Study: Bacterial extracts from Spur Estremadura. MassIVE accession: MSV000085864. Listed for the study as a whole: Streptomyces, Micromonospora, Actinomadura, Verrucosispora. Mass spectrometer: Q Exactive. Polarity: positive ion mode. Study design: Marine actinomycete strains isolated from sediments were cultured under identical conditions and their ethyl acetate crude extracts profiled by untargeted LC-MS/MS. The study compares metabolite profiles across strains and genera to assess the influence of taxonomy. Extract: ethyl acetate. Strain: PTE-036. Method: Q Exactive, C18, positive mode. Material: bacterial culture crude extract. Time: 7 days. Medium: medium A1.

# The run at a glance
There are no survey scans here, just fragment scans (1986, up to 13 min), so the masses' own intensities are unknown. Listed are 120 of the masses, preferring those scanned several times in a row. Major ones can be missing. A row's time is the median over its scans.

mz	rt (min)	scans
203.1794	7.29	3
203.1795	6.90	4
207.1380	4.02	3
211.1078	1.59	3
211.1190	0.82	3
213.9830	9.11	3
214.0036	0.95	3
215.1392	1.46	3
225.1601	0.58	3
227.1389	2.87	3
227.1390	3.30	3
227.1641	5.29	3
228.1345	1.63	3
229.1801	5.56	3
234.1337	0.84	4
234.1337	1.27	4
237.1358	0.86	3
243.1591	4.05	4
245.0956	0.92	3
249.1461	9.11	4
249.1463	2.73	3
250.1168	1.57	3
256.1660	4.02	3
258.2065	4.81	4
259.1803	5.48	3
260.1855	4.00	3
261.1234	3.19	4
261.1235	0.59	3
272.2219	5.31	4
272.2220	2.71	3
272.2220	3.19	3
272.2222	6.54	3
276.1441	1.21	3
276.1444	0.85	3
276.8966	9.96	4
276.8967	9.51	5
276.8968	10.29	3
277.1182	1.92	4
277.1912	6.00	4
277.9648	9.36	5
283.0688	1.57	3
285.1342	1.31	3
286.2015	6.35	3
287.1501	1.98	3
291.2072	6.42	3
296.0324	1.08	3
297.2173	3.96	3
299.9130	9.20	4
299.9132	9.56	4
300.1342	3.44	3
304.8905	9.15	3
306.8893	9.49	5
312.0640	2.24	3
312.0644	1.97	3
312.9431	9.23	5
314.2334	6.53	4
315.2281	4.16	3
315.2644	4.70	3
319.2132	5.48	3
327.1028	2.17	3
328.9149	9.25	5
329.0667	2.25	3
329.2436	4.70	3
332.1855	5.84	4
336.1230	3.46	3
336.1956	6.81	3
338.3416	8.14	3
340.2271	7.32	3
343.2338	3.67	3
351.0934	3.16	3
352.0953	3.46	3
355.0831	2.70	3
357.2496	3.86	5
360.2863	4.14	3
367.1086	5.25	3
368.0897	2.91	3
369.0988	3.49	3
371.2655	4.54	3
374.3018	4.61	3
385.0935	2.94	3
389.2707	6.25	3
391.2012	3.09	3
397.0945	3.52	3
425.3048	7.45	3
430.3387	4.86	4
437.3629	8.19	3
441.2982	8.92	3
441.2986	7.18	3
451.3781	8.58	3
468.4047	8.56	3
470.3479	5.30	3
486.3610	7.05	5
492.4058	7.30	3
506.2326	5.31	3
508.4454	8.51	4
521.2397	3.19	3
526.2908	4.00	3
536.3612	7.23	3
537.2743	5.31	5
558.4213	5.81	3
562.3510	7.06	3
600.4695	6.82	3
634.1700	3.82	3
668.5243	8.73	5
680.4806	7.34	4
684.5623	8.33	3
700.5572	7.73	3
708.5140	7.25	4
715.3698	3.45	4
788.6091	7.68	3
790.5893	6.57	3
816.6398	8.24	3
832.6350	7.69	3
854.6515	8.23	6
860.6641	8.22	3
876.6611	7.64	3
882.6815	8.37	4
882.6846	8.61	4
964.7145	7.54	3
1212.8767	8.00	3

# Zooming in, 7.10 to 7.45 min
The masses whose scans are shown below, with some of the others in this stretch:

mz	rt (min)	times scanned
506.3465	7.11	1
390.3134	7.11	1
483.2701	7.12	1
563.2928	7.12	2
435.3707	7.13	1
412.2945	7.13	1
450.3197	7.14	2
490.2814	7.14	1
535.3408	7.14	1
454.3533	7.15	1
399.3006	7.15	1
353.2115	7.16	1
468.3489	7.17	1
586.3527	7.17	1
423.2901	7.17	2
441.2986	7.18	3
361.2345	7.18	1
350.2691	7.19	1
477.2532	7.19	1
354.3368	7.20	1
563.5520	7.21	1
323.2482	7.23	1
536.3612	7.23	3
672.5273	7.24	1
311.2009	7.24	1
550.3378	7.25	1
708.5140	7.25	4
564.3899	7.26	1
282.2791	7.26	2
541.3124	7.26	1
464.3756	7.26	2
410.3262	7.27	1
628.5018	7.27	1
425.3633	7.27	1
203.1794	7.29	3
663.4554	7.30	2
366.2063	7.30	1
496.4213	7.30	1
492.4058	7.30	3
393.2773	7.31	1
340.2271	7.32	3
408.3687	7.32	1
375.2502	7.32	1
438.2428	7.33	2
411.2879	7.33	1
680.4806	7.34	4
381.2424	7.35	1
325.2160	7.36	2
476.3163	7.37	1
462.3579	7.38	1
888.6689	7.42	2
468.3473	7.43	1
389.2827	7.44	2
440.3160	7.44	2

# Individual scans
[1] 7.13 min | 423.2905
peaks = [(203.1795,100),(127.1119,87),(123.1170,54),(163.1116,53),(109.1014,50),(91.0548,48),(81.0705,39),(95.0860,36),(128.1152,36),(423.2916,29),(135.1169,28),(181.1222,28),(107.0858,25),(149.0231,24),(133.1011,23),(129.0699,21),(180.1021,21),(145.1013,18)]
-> Ion formula C28H39O3+; adduct and structure open. Estimated probability 0.98.
Assigned peaks:
- m/z 81.0705 C6H9+
- m/z 91.0548 C7H7+
- m/z 95.0860 C7H11+
- m/z 107.0858 C8H11+
- m/z 109.1014 C8H13+
- m/z 123.1170 C9H15+
- m/z 127.1119 C8H15O+
- m/z 129.0699 C10H9+
- m/z 133.1011 C10H13+
- m/z 135.1169 C10H15+
- m/z 145.1013 C11H13+
- m/z 149.0231 C8H5O3+
- m/z 163.1116 C11H15O+
- m/z 181.1222 C11H17O2+
- m/z 203.1795 C15H23+
- m/z 423.2916 precursor

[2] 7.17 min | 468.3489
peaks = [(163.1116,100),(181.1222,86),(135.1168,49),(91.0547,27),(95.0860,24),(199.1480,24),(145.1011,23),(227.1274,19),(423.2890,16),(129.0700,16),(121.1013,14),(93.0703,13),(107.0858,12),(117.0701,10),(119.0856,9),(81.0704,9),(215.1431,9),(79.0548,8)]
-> Low-mass fragments fit 163.1116 C11H15O+, 145.1011 C11H13+, 135.1168 C10H15+, 129.0700 C10H9+, 121.1013 C9H13+, 119.0856 C9H11+, 117.0701 C9H9+, 107.0858 C8H11+, 95.0860 C7H11+, 93.0703 C7H9+, 91.0547 C7H7+, 81.0704 C6H9+, 79.0548 C6H7+. Commonly read as 91.0547 (benzyl or tropylium), though other structures fit. Formula candidates: C30H46NO3+ 0.42; C27H50NO3S+ 0.17. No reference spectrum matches.

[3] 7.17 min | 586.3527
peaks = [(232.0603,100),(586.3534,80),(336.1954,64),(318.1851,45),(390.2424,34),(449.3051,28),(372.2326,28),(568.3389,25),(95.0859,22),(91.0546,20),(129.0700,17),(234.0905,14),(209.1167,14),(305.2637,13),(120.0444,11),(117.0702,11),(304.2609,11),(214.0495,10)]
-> Low-mass fragments fit 129.0700 C10H9+, 117.0702 C9H9+, 95.0859 C7H11+, 91.0546 C7H7+. Commonly read as 91.0546 (benzyl or tropylium), though other structures fit. No confident formula. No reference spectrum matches.

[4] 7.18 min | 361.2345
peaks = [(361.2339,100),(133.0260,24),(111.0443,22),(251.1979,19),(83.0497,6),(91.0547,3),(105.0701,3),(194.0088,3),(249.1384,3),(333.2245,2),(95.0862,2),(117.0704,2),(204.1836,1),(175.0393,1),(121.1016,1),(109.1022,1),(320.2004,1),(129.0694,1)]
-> Likely formula C20H34O4 ([M+Na]+, ion C20H34NaO4+). Estimated probability 0.96.
Candidates for C20H34O4 [M+Na]+, with the chance of each:
- 0.11 CCCCCCCCCCCCCC(=O)OCc1ccc(CO)o1 (in silico)
- 0.89 other
Assigned peaks:
- m/z 83.0497 C5H7O+
- m/z 91.0547 C7H7+
- m/z 95.0862 C7H11+
- m/z 105.0701 C8H9+
- m/z 109.1022 C8H13+
- m/z 111.0443 C6H7O2+
- m/z 117.0704 C9H9+
- m/z 121.1016 C9H13+
- m/z 129.0694 C10H9+
- m/z 133.0260 C6H6NaO2+
- m/z 251.1979 C14H28NaO2+
- m/z 361.2339 precursor

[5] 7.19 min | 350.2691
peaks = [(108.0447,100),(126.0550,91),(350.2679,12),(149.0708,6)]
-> Likely formula C21H35NO3 ([M+H]+, ion C21H36NO3+). Estimated probability 0.87.
Candidates for C21H35NO3 [M+H]+, with the chance of each:
- 0.12 N-(3,4-dihydroxyphenyl)-13-methyltetradecanamide, CC(C)CCCCCCCCCCCC(=O)Nc1ccc(O)c(O)c1
- 0.88 other
Assigned peaks:
- m/z 108.0447 C6H6NO+
- m/z 126.0550 C6H8NO2+
- m/z 350.2679 precursor

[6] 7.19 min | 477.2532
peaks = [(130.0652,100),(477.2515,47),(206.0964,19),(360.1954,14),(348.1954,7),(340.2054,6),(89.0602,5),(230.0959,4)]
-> Low-mass fragments fit 130.0652 C9H8N+. Commonly read as 130.0652 (indole methylene), though other structures fit. Formula candidates: C24H37N4O4S+ 0.46. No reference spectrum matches.

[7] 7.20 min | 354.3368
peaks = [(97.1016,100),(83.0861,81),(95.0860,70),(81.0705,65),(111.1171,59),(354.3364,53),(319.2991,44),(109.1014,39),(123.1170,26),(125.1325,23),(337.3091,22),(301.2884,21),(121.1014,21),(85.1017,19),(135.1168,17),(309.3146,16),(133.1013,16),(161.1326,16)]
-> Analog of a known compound (NCCCCCCCCCCCCCCCC(=O)C1CCCCC1); mass difference +15.9949, +O. (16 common, 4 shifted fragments) Formula C22H43NO2, [M+H]+. Treat the relationship as a lead only.
Assigned peaks:
- m/z 81.0705 C6H9+
- m/z 83.0861 C6H11+
- m/z 85.1017 C6H13+
- m/z 95.0860 C7H11+
- m/z 97.1016 C7H13+
- m/z 109.1014 C8H13+
- m/z 111.1171 C8H15+
- m/z 121.1014 C9H13+
- m/z 123.1170 C9H15+
- m/z 125.1325 C9H17+
- m/z 135.1168 C10H15+
- m/z 319.2991 C22H39O+ (loss of H2O + NH3)
- m/z 354.3364 precursor

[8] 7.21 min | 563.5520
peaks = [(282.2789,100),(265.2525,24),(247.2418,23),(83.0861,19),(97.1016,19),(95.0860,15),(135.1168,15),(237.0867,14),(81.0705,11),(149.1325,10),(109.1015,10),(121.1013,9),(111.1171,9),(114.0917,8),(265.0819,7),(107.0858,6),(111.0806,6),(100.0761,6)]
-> Ion formula C36H71N2O2+; adduct and structure open. Estimated probability 1.00. Likely class: Fatty Acyls.
Assigned peaks:
- m/z 81.0705 C6H9+
- m/z 83.0861 C6H11+
- m/z 95.0860 C7H11+
- m/z 97.1016 C7H13+
- m/z 100.0761 C5H10NO+
- m/z 107.0858 C8H11+
- m/z 109.1015 C8H13+
- m/z 111.0806 C7H11O+
- m/z 111.1171 C8H15+
- m/z 114.0917 C6H12NO+
- m/z 121.1013 C9H13+
- m/z 135.1168 C10H15+
- m/z 149.1325 C11H17+
- m/z 247.2418 C18H31+
- m/z 265.2525 C18H33O+
- m/z 282.2789 C18H36NO+

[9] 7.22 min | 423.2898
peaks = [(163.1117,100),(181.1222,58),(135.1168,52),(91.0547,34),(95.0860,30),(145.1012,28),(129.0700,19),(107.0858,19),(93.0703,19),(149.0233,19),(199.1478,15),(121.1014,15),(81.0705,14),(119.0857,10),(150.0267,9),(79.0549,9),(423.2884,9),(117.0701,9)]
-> Ion formula C28H39O3+; adduct and structure open. Estimated probability 0.98.
Assigned peaks:
- m/z 79.0549 C6H7+
- m/z 81.0705 C6H9+
- m/z 91.0547 C7H7+
- m/z 93.0703 C7H9+
- m/z 95.0860 C7H11+
- m/z 107.0858 C8H11+
- m/z 117.0701 C9H9+
- m/z 119.0857 C9H11+
- m/z 121.1014 C9H13+
- m/z 129.0700 C10H9+
- m/z 135.1168 C10H15+
- m/z 145.1012 C11H13+
- m/z 149.0233 C8H5O3+
- m/z 163.1117 C11H15O+
- m/z 181.1222 C11H17O2+
- m/z 199.1478 C15H19+
- m/z 423.2884 precursor

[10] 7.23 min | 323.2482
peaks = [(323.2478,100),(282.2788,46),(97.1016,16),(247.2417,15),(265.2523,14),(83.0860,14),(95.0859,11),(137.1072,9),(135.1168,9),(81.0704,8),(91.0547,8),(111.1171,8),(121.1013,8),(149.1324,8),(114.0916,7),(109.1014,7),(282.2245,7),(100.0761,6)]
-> Low-mass fragments fit 149.1324 C11H17+, 137.1072 C8H13N2+, 135.1168 C10H15+, 121.1013 C9H13+, 114.0916 C6H12NO+, 111.1171 C8H15+, 109.1014 C8H13+, 100.0761 C5H10NO+, 97.1016 C7H13+, 95.0859 C7H11+, 91.0547 C7H7+, 83.0860 C6H11+, 81.0704 C6H9+. Commonly read as 91.0547 (benzyl or tropylium), though other structures fit. No confident formula. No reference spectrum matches.

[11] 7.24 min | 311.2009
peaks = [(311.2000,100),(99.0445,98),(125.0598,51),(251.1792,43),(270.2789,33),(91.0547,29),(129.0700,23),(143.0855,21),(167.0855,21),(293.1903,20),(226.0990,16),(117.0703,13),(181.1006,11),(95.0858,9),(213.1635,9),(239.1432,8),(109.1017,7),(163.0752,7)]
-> Ion formula C21H27O2+; adduct and structure open. Estimated probability 0.97.
Assigned peaks:
- m/z 91.0547 C7H7+
- m/z 95.0858 C7H11+
- m/z 99.0445 C5H7O2+
- m/z 109.1017 C8H13+
- m/z 117.0703 C9H9+
- m/z 125.0598 C7H9O2+
- m/z 129.0700 C10H9+
- m/z 143.0855 C11H11+
- m/z 163.0752 C10H11O2+
- m/z 167.0855 C13H11+
- m/z 181.1006 C14H13+
- m/z 213.1635 C16H21+ (loss of C5H6O2)
- m/z 226.0990 C15H14O2+•
- m/z 239.1432 C17H19O+ (loss of C4H8O)
- m/z 251.1792 C19H23+ (loss of C2H4O2)
- m/z 293.1903 C21H25O+ (loss of H2O)
- m/z 311.2000 precursor

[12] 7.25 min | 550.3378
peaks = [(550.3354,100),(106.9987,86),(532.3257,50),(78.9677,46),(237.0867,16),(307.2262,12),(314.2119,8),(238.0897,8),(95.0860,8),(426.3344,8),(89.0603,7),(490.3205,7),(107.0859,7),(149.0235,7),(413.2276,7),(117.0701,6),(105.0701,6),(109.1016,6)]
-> Low-mass fragments fit 117.0701 C9H9+, 109.1016 C8H13+, 107.0859 C8H11+, 105.0701 C8H9+, 95.0860 C7H11+, 89.0603 C4H9O2+. No confident formula. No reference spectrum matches.

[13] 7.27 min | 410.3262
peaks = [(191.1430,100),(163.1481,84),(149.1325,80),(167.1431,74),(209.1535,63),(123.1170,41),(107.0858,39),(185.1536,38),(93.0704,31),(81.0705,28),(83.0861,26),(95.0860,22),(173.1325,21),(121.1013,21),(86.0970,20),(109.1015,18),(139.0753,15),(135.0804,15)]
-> Ion formula C24H44NO4+; adduct and structure open. Estimated probability 0.99.
Assigned peaks:
- m/z 81.0705 C6H9+
- m/z 83.0861 C6H11+
- m/z 93.0704 C7H9+
- m/z 95.0860 C7H11+
- m/z 107.0858 C8H11+
- m/z 109.1015 C8H13+
- m/z 121.1013 C9H13+
- m/z 123.1170 C9H15+
- m/z 135.0804 C9H11O+
- m/z 139.0753 C8H11O2+
- m/z 149.1325 C11H17+
- m/z 163.1481 C12H19+
- m/z 167.1431 C11H19O+
- m/z 173.1325 C13H17+
- m/z 185.1536 C11H21O2+
- m/z 191.1430 C13H19O+
- m/z 209.1535 C13H21O2+

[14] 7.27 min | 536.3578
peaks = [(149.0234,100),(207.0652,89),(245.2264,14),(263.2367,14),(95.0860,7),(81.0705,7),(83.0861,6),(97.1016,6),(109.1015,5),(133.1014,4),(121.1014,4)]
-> Likely formula C30H46O7 ([M+NH4]+, ion C30H50NO7+). Estimated probability 0.92.
Assigned peaks:
- m/z 81.0705 C6H9+
- m/z 83.0861 C6H11+
- m/z 95.0860 C7H11+
- m/z 97.1016 C7H13+
- m/z 109.1015 C8H13+
- m/z 121.1014 C9H13+
- m/z 133.1014 C10H13+
- m/z 149.0234 C8H5O3+
- m/z 207.0652 C11H11O4+
- m/z 245.2264 C18H29+
- m/z 263.2367 C18H31O+

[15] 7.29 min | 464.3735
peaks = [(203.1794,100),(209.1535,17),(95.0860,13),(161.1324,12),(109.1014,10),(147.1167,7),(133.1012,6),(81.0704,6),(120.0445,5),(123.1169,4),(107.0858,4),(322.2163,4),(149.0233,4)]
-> Ion formula C28H50NO4+; adduct and structure open. Estimated probability 1.00. Likely class: Prenol lipids.
Assigned peaks:
- m/z 81.0704 C6H9+
- m/z 95.0860 C7H11+
- m/z 107.0858 C8H11+
- m/z 109.1014 C8H13+
- m/z 123.1169 C9H15+
- m/z 133.1012 C10H13+
- m/z 147.1167 C11H15+
- m/z 149.0233 C8H5O3+
- m/z 161.1324 C12H17+
- m/z 203.1794 C15H23+
- m/z 209.1535 C13H21O2+

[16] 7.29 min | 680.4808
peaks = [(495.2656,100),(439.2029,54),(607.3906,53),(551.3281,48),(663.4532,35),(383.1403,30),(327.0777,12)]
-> [M+NH4]+ of C42H63O4P, probably Tris(2,4-di-tert-butylphenyl)phosphate, CC(C)(C)c1ccc(OP(=O)(Oc2ccc(C(C)(C)C)cc2C(C)(C)C)Oc2ccc(C(C)(C)C)cc2C(C)(C)C)c(C(C)(C)C)c1. Estimated probability 0.76. Likely class: Organic phosphoric acids and derivatives.
Candidates for C42H63O4P [M+NH4]+, with the chance of each:
- 0.76 Tris(2,4-di-tert-butylphenyl)phosphate, CC(C)(C)c1ccc(OP(=O)(Oc2ccc(C(C)(C)C)cc2C(C)(C)C)Oc2ccc(C(C)(C)C)cc2C(C)(C)C)c(C(C)(C)C)c1
- 0.24 other
Assigned peaks:
- m/z 327.0777 C18H16O4P+
- m/z 383.1403 C22H24O4P+
- m/z 439.2029 C26H32O4P+
- m/z 495.2656 C30H40O4P+
- m/z 551.3281 C34H48O4P+
- m/z 607.3906 C38H56O4P+ (loss of C4H11N)
- m/z 663.4532 C42H64O4P+ (loss of NH3)

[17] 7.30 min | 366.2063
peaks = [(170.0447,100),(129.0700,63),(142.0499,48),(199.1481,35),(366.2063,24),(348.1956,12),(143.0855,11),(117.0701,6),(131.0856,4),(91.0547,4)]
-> Precursor loses H2O to 348.1956. Low-mass fragments fit 143.0855 C11H11+, 142.0499 C6H8NO3+, 129.0700 C10H9+, 117.0701 C9H9+. No confident formula. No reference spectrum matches.

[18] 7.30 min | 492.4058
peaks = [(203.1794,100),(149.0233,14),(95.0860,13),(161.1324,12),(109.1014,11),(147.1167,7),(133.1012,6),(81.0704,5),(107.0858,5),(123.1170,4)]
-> Tentative composition C30H54NO4+. Estimated probability 0.66.
Assigned peaks:
- m/z 81.0704 C6H9+
- m/z 95.0860 C7H11+
- m/z 107.0858 C8H11+
- m/z 109.1014 C8H13+
- m/z 123.1170 C9H15+
- m/z 133.1012 C10H13+
- m/z 147.1167 C11H15+
- m/z 149.0233 C8H5O3+
- m/z 161.1324 C12H17+
- m/z 203.1794 C15H23+

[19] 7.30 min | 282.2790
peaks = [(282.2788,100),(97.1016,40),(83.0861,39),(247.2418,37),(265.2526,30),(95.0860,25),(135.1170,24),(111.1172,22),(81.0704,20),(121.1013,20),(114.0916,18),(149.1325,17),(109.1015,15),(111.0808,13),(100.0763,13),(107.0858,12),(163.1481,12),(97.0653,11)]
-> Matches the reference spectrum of FA 18:1 amide: C18H35NO, ion [M+H]+. The chain is known only by its carbons and double bonds. Belongs to fatty acid amide.
Assigned peaks:
- m/z 81.0704 C6H9+
- m/z 83.0861 C6H11+
- m/z 95.0860 C7H11+
- m/z 97.0653 C6H9O+
- m/z 97.1016 C7H13+
- m/z 100.0763 C5H10NO+
- m/z 107.0858 C8H11+
- m/z 109.1015 C8H13+
- m/z 111.0808 C7H11O+
- m/z 111.1172 C8H15+
- m/z 114.0916 C6H12NO+
- m/z 121.1013 C9H13+
- m/z 135.1170 C10H15+
- m/z 149.1325 C11H17+
- m/z 247.2418 C18H31+ (loss of H2O + NH3)
- m/z 265.2526 C18H33O+ (loss of NH3)
- m/z 282.2788 precursor

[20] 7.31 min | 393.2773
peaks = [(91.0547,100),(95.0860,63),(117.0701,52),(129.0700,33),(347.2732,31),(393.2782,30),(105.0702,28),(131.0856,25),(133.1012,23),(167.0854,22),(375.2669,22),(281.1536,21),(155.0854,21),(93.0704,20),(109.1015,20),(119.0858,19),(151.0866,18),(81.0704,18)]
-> Precursor loses H2O to 375.2669, CH2O2 to 347.2732. Formula candidates: C27H37O2+ 0.72. Under C27H37O2+: fragment formulas: 347.2732 C26H35+, 281.1536 C19H21O2+, 167.0854 C13H11+, 155.0854 C12H11+, 133.1012 C10H13+, 131.0856 C10H11+, 129.0700 C10H9+, 119.0858 C9H11+, 117.0701 C9H9+, 109.1015 C8H13+, 105.0702 C8H9+, 95.0860 C7H11+, 93.0704 C7H9+, 91.0547 C7H7+, 81.0704 C6H9+. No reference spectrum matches.

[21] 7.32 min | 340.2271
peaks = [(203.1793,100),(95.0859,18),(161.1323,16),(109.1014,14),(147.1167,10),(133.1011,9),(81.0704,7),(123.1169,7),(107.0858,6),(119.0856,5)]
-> Ion formula C22H30NO2+; adduct and structure open. Estimated probability 1.00. Likely class: Prenol lipids.
Assigned peaks:
- m/z 81.0704 C6H9+
- m/z 95.0859 C7H11+
- m/z 107.0858 C8H11+
- m/z 109.1014 C8H13+
- m/z 119.0856 C9H11+
- m/z 123.1169 C9H15+
- m/z 133.1011 C10H13+
- m/z 147.1167 C11H15+
- m/z 161.1323 C12H17+
- m/z 203.1793 C15H23+

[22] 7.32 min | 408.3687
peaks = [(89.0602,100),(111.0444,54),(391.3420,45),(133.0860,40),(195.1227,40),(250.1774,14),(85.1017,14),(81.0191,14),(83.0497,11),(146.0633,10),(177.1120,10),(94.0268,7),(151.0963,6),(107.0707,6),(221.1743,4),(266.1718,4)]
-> Likely formula C22H46O5 ([M+NH4]+, ion C22H50NO5+). Estimated probability 0.92.
Candidates for C22H46O5 [M+NH4]+, with the chance of each:
- 0.41 2-[2-[2-(2-tetradecoxyethoxy)ethoxy]ethoxy]ethanol, CCCCCCCCCCCCCCOCCOCCOCCOCCO
- 0.59 other
Assigned peaks:
- m/z 83.0497 C5H7O+
- m/z 85.1017 C6H13+
- m/z 107.0707 C4H11O3+
- m/z 111.0444 C6H7O2+
- m/z 151.0963 C6H15O4+
- m/z 195.1227 C8H19O5+
- m/z 221.1743 C11H25O4+
- m/z 391.3420 C22H47O5+ (loss of NH3)

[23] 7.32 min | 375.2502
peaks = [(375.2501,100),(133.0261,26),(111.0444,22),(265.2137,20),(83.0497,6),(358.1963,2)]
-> Likely formula C21H36O4 ([M+Na]+, ion C21H36NaO4+). Estimated probability 0.89.
Candidates for C21H36O4 [M+Na]+, with the chance of each:
- 0.16 CCCCCCCCCCCCCCC(=O)OCc1ccc(CO)o1 (in silico)
- 0.84 other
Assigned peaks:
- m/z 83.0497 C5H7O+
- m/z 111.0444 C6H7O2+
- m/z 133.0261 C6H6NaO2+
- m/z 265.2137 C15H30NaO2+
- m/z 375.2501 precursor

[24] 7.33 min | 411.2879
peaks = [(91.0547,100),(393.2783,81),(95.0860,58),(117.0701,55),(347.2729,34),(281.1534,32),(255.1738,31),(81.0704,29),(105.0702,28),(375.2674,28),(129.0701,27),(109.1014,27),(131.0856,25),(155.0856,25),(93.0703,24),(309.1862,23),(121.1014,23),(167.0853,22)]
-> Precursor ion composition C27H39O3+; no structure assigned.
Assigned peaks:
- m/z 81.0704 C6H9+
- m/z 91.0547 C7H7+
- m/z 93.0703 C7H9+
- m/z 95.0860 C7H11+
- m/z 105.0702 C8H9+
- m/z 109.1014 C8H13+
- m/z 117.0701 C9H9+
- m/z 121.1014 C9H13+
- m/z 129.0701 C10H9+
- m/z 131.0856 C10H11+
- m/z 155.0856 C12H11+
- m/z 167.0853 C13H11+
- m/z 255.1738 C18H23O+
- m/z 281.1534 C19H21O2+
- m/z 309.1862 C21H25O2+
- m/z 347.2729 C26H35+ (loss of CH2O2 + H2O)
- m/z 375.2674 C27H35O+ (loss of 2 H2O)
- m/z 393.2783 C27H37O2+ (loss of H2O)

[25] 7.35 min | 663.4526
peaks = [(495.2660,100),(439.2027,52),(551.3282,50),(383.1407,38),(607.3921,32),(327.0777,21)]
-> Elutes with scan 16, and together they fit one molecule, C42H63O4P, as [M+NH4]+ there and [M+H]+ here. C42H63O4P, seen as [M+H]+. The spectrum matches Tris(2,4-di-tert-butylphenyl)phosphate, CC(C)(C)c1ccc(OP(=O)(Oc2ccc(C(C)(C)C)cc2C(C)(C)C)Oc2ccc(C(C)(C)C)cc2C(C)(C)C)c(C(C)(C)C)c1 (MSI level 2). Compound class: Organic acids and derivatives > Organic phosphoric acids and derivatives.
Assigned peaks:
- m/z 383.1407 C22H24O4P+
- m/z 439.2027 C26H32O4P+
- m/z 495.2660 C30H40O4P+
- m/z 551.3282 C34H48O4P+
- m/z 607.3921 C38H56O4P+ (loss of C4H8)

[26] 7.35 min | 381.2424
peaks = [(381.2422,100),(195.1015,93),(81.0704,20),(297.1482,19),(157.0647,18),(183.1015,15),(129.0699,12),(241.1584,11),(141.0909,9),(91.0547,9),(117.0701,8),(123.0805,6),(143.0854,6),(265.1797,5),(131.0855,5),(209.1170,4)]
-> Tentative composition C25H33O3+. Estimated probability 0.78.
Assigned peaks:
- m/z 81.0704 C6H9+
- m/z 91.0547 C7H7+
- m/z 117.0701 C9H9+
- m/z 123.0805 C8H11O+
- m/z 129.0699 C10H9+
- m/z 131.0855 C10H11+
- m/z 141.0909 C8H13O2+
- m/z 143.0854 C11H11+
- m/z 157.0647 C11H9O+
- m/z 183.1015 C10H15O3+
- m/z 195.1015 C11H15O3+
- m/z 209.1170 C12H17O3+
- m/z 241.1584 C17H21O+
- m/z 265.1797 C16H25O3+
- m/z 297.1482 C19H21O3+ (loss of C6H12)
- m/z 381.2422 precursor

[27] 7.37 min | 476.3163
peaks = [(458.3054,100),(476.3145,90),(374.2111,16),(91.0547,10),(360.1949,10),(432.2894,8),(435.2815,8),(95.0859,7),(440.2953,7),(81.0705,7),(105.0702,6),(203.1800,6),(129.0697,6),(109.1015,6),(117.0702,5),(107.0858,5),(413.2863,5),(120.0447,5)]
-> Ion formula C31H42NO3+; adduct and structure open. Estimated probability 0.94.
Assigned peaks:
- m/z 81.0705 C6H9+
- m/z 91.0547 C7H7+
- m/z 95.0859 C7H11+
- m/z 105.0702 C8H9+
- m/z 107.0858 C8H11+
- m/z 109.1015 C8H13+
- m/z 117.0702 C9H9+
- m/z 120.0447 C7H6NO+
- m/z 129.0697 C10H9+
- m/z 203.1800 C15H23+
- m/z 360.1949 C24H26NO2+
- m/z 374.2111 C25H28NO2+
- m/z 432.2894 C29H38NO2+ (loss of C2H4O)
- m/z 440.2953 C31H38NO+ (loss of 2 H2O)
- m/z 458.3054 C31H40NO2+ (loss of H2O)
- m/z 476.3145 precursor

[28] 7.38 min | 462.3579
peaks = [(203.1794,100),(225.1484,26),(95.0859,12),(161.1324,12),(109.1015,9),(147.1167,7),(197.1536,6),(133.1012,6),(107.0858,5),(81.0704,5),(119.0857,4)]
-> Likely formula C28H44O4 ([M+NH4]+, ion C28H48NO4+). Estimated probability 0.96.
Assigned peaks:
- m/z 81.0704 C6H9+
- m/z 95.0859 C7H11+
- m/z 107.0858 C8H11+
- m/z 109.1015 C8H13+
- m/z 119.0857 C9H11+
- m/z 133.1012 C10H13+
- m/z 147.1167 C11H15+
- m/z 161.1324 C12H17+
- m/z 197.1536 C12H21O2+
- m/z 203.1794 C15H23+
- m/z 225.1484 C13H21O3+

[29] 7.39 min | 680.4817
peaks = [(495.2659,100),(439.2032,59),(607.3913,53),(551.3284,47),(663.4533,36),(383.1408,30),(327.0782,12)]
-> [M+NH4]+ of C42H63O4P, probably Tris(2,4-di-tert-butylphenyl)phosphate, CC(C)(C)c1ccc(OP(=O)(Oc2ccc(C(C)(C)C)cc2C(C)(C)C)Oc2ccc(C(C)(C)C)cc2C(C)(C)C)c(C(C)(C)C)c1. Estimated probability 0.75. Likely class: Organic phosphoric acids and derivatives.
Candidates for C42H63O4P [M+NH4]+, with the chance of each:
- 0.75 Tris(2,4-di-tert-butylphenyl)phosphate, CC(C)(C)c1ccc(OP(=O)(Oc2ccc(C(C)(C)C)cc2C(C)(C)C)Oc2ccc(C(C)(C)C)cc2C(C)(C)C)c(C(C)(C)C)c1
- 0.25 other
Assigned peaks:
- m/z 327.0782 C18H16O4P+
- m/z 383.1408 C22H24O4P+
- m/z 439.2032 C26H32O4P+
- m/z 495.2659 C30H40O4P+
- m/z 551.3284 C34H48O4P+
- m/z 607.3913 C38H56O4P+ (loss of C4H11N)
- m/z 663.4533 C42H64O4P+ (loss of NH3)

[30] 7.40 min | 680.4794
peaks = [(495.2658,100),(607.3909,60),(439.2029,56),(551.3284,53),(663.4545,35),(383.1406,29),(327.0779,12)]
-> [M+NH4]+ of C42H63O4P, probably Tris(2,4-di-tert-butylphenyl)phosphate, CC(C)(C)c1ccc(OP(=O)(Oc2ccc(C(C)(C)C)cc2C(C)(C)C)Oc2ccc(C(C)(C)C)cc2C(C)(C)C)c(C(C)(C)C)c1. Estimated probability 0.75. Likely class: Organic phosphoric acids and derivatives.
Candidates for C42H63O4P [M+NH4]+, with the chance of each:
- 0.75 Tris(2,4-di-tert-butylphenyl)phosphate, CC(C)(C)c1ccc(OP(=O)(Oc2ccc(C(C)(C)C)cc2C(C)(C)C)Oc2ccc(C(C)(C)C)cc2C(C)(C)C)c(C(C)(C)C)c1
- 0.25 other
Assigned peaks:
- m/z 327.0779 C18H16O4P+
- m/z 383.1406 C22H24O4P+
- m/z 439.2029 C26H32O4P+
- m/z 495.2658 C30H40O4P+
- m/z 551.3284 C34H48O4P+
- m/z 607.3909 C38H56O4P+ (loss of C4H11N)
- m/z 663.4545 C42H64O4P+ (loss of NH3)

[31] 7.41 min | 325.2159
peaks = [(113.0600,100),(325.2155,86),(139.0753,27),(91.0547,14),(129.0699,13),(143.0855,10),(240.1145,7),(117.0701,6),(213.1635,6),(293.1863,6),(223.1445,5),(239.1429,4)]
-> Ion formula C22H29O2+; adduct and structure open. Estimated probability 1.00.
Assigned peaks:
- m/z 91.0547 C7H7+
- m/z 113.0600 C6H9O2+
- m/z 117.0701 C9H9+
- m/z 129.0699 C10H9+
- m/z 139.0753 C8H11O2+
- m/z 143.0855 C11H11+
- m/z 213.1635 C16H21+
- m/z 239.1429 C17H19O+ (loss of C5H10O)
- m/z 325.2155 precursor

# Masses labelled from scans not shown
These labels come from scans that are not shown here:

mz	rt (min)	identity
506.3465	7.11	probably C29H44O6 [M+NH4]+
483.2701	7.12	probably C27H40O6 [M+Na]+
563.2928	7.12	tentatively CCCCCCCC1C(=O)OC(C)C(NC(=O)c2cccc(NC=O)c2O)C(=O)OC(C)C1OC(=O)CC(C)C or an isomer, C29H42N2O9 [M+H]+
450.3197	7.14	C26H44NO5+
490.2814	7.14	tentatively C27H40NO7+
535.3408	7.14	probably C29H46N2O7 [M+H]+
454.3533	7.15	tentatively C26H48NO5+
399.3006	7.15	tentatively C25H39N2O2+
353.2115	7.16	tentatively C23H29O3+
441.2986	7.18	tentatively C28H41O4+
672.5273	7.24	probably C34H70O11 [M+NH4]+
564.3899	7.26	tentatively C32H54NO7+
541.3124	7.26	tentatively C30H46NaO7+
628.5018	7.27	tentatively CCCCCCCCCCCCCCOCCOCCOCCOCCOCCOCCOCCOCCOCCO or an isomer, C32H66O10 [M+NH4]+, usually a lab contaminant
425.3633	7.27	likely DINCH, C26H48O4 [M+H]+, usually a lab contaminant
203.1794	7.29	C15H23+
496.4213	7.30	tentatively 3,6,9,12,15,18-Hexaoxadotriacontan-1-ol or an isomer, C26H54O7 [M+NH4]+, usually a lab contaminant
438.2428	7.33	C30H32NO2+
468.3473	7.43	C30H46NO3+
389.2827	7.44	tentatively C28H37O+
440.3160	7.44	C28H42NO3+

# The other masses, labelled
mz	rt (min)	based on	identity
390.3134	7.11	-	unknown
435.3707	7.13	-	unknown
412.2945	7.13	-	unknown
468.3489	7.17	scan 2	unknown
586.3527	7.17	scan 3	unknown
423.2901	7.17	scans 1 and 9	C28H39O3+
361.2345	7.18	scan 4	probably C20H34O4 [M+Na]+
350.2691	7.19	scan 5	probably C21H35NO3 [M+H]+
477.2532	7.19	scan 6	unknown
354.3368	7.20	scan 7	probably C22H43NO2 [M+H]+
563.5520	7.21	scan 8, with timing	probably [2M+H]+ of the molecule that gives 282.2791 (putatively FA 18:1 amide), usually a lab contaminant
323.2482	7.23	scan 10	unknown
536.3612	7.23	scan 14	probably C30H46O7 [M+NH4]+
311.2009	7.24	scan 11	C21H27O2+
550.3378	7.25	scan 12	unknown
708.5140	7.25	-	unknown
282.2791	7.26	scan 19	putatively FA 18:1 amide, C18H35NO [M+H]+, usually a lab contaminant
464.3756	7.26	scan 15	C28H50NO4+
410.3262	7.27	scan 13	C24H44NO4+
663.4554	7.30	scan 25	putatively Tris(2,4-di-tert-butylphenyl)phosphate, C42H63O4P [M+H]+, usually a lab contaminant
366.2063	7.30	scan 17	unknown
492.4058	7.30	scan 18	tentatively C30H54NO4+
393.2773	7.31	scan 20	unknown
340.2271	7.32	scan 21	C22H30NO2+
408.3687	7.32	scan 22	probably C22H46O5 [M+NH4]+
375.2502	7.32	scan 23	probably C21H36O4 [M+Na]+
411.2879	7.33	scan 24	C27H39O3+
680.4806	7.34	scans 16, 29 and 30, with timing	probably [M+NH4]+ of the molecule that gives 663.4554 (putatively Tris(2,4-di-tert-butylphenyl)phosphate), usually a lab contaminant
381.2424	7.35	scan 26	tentatively C25H33O3+
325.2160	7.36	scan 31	C22H29O2+
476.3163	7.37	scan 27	C31H42NO3+
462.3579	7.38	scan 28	probably C28H44O4 [M+NH4]+
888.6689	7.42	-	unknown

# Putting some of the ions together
- At 7.26 min, 2 masses probably come from one molecule, putatively FA 18:1 amide (C18H35NO), usually a lab contaminant: 282.2791 [M+H]+ and 563.5520 [2M+H]+.
- At 7.30 min, 2 masses probably come from one molecule, putatively Tris(2,4-di-tert-butylphenyl)phosphate (C42H63O4P), usually a lab contaminant: 663.4554 [M+H]+ and 680.4806 [M+NH4]+.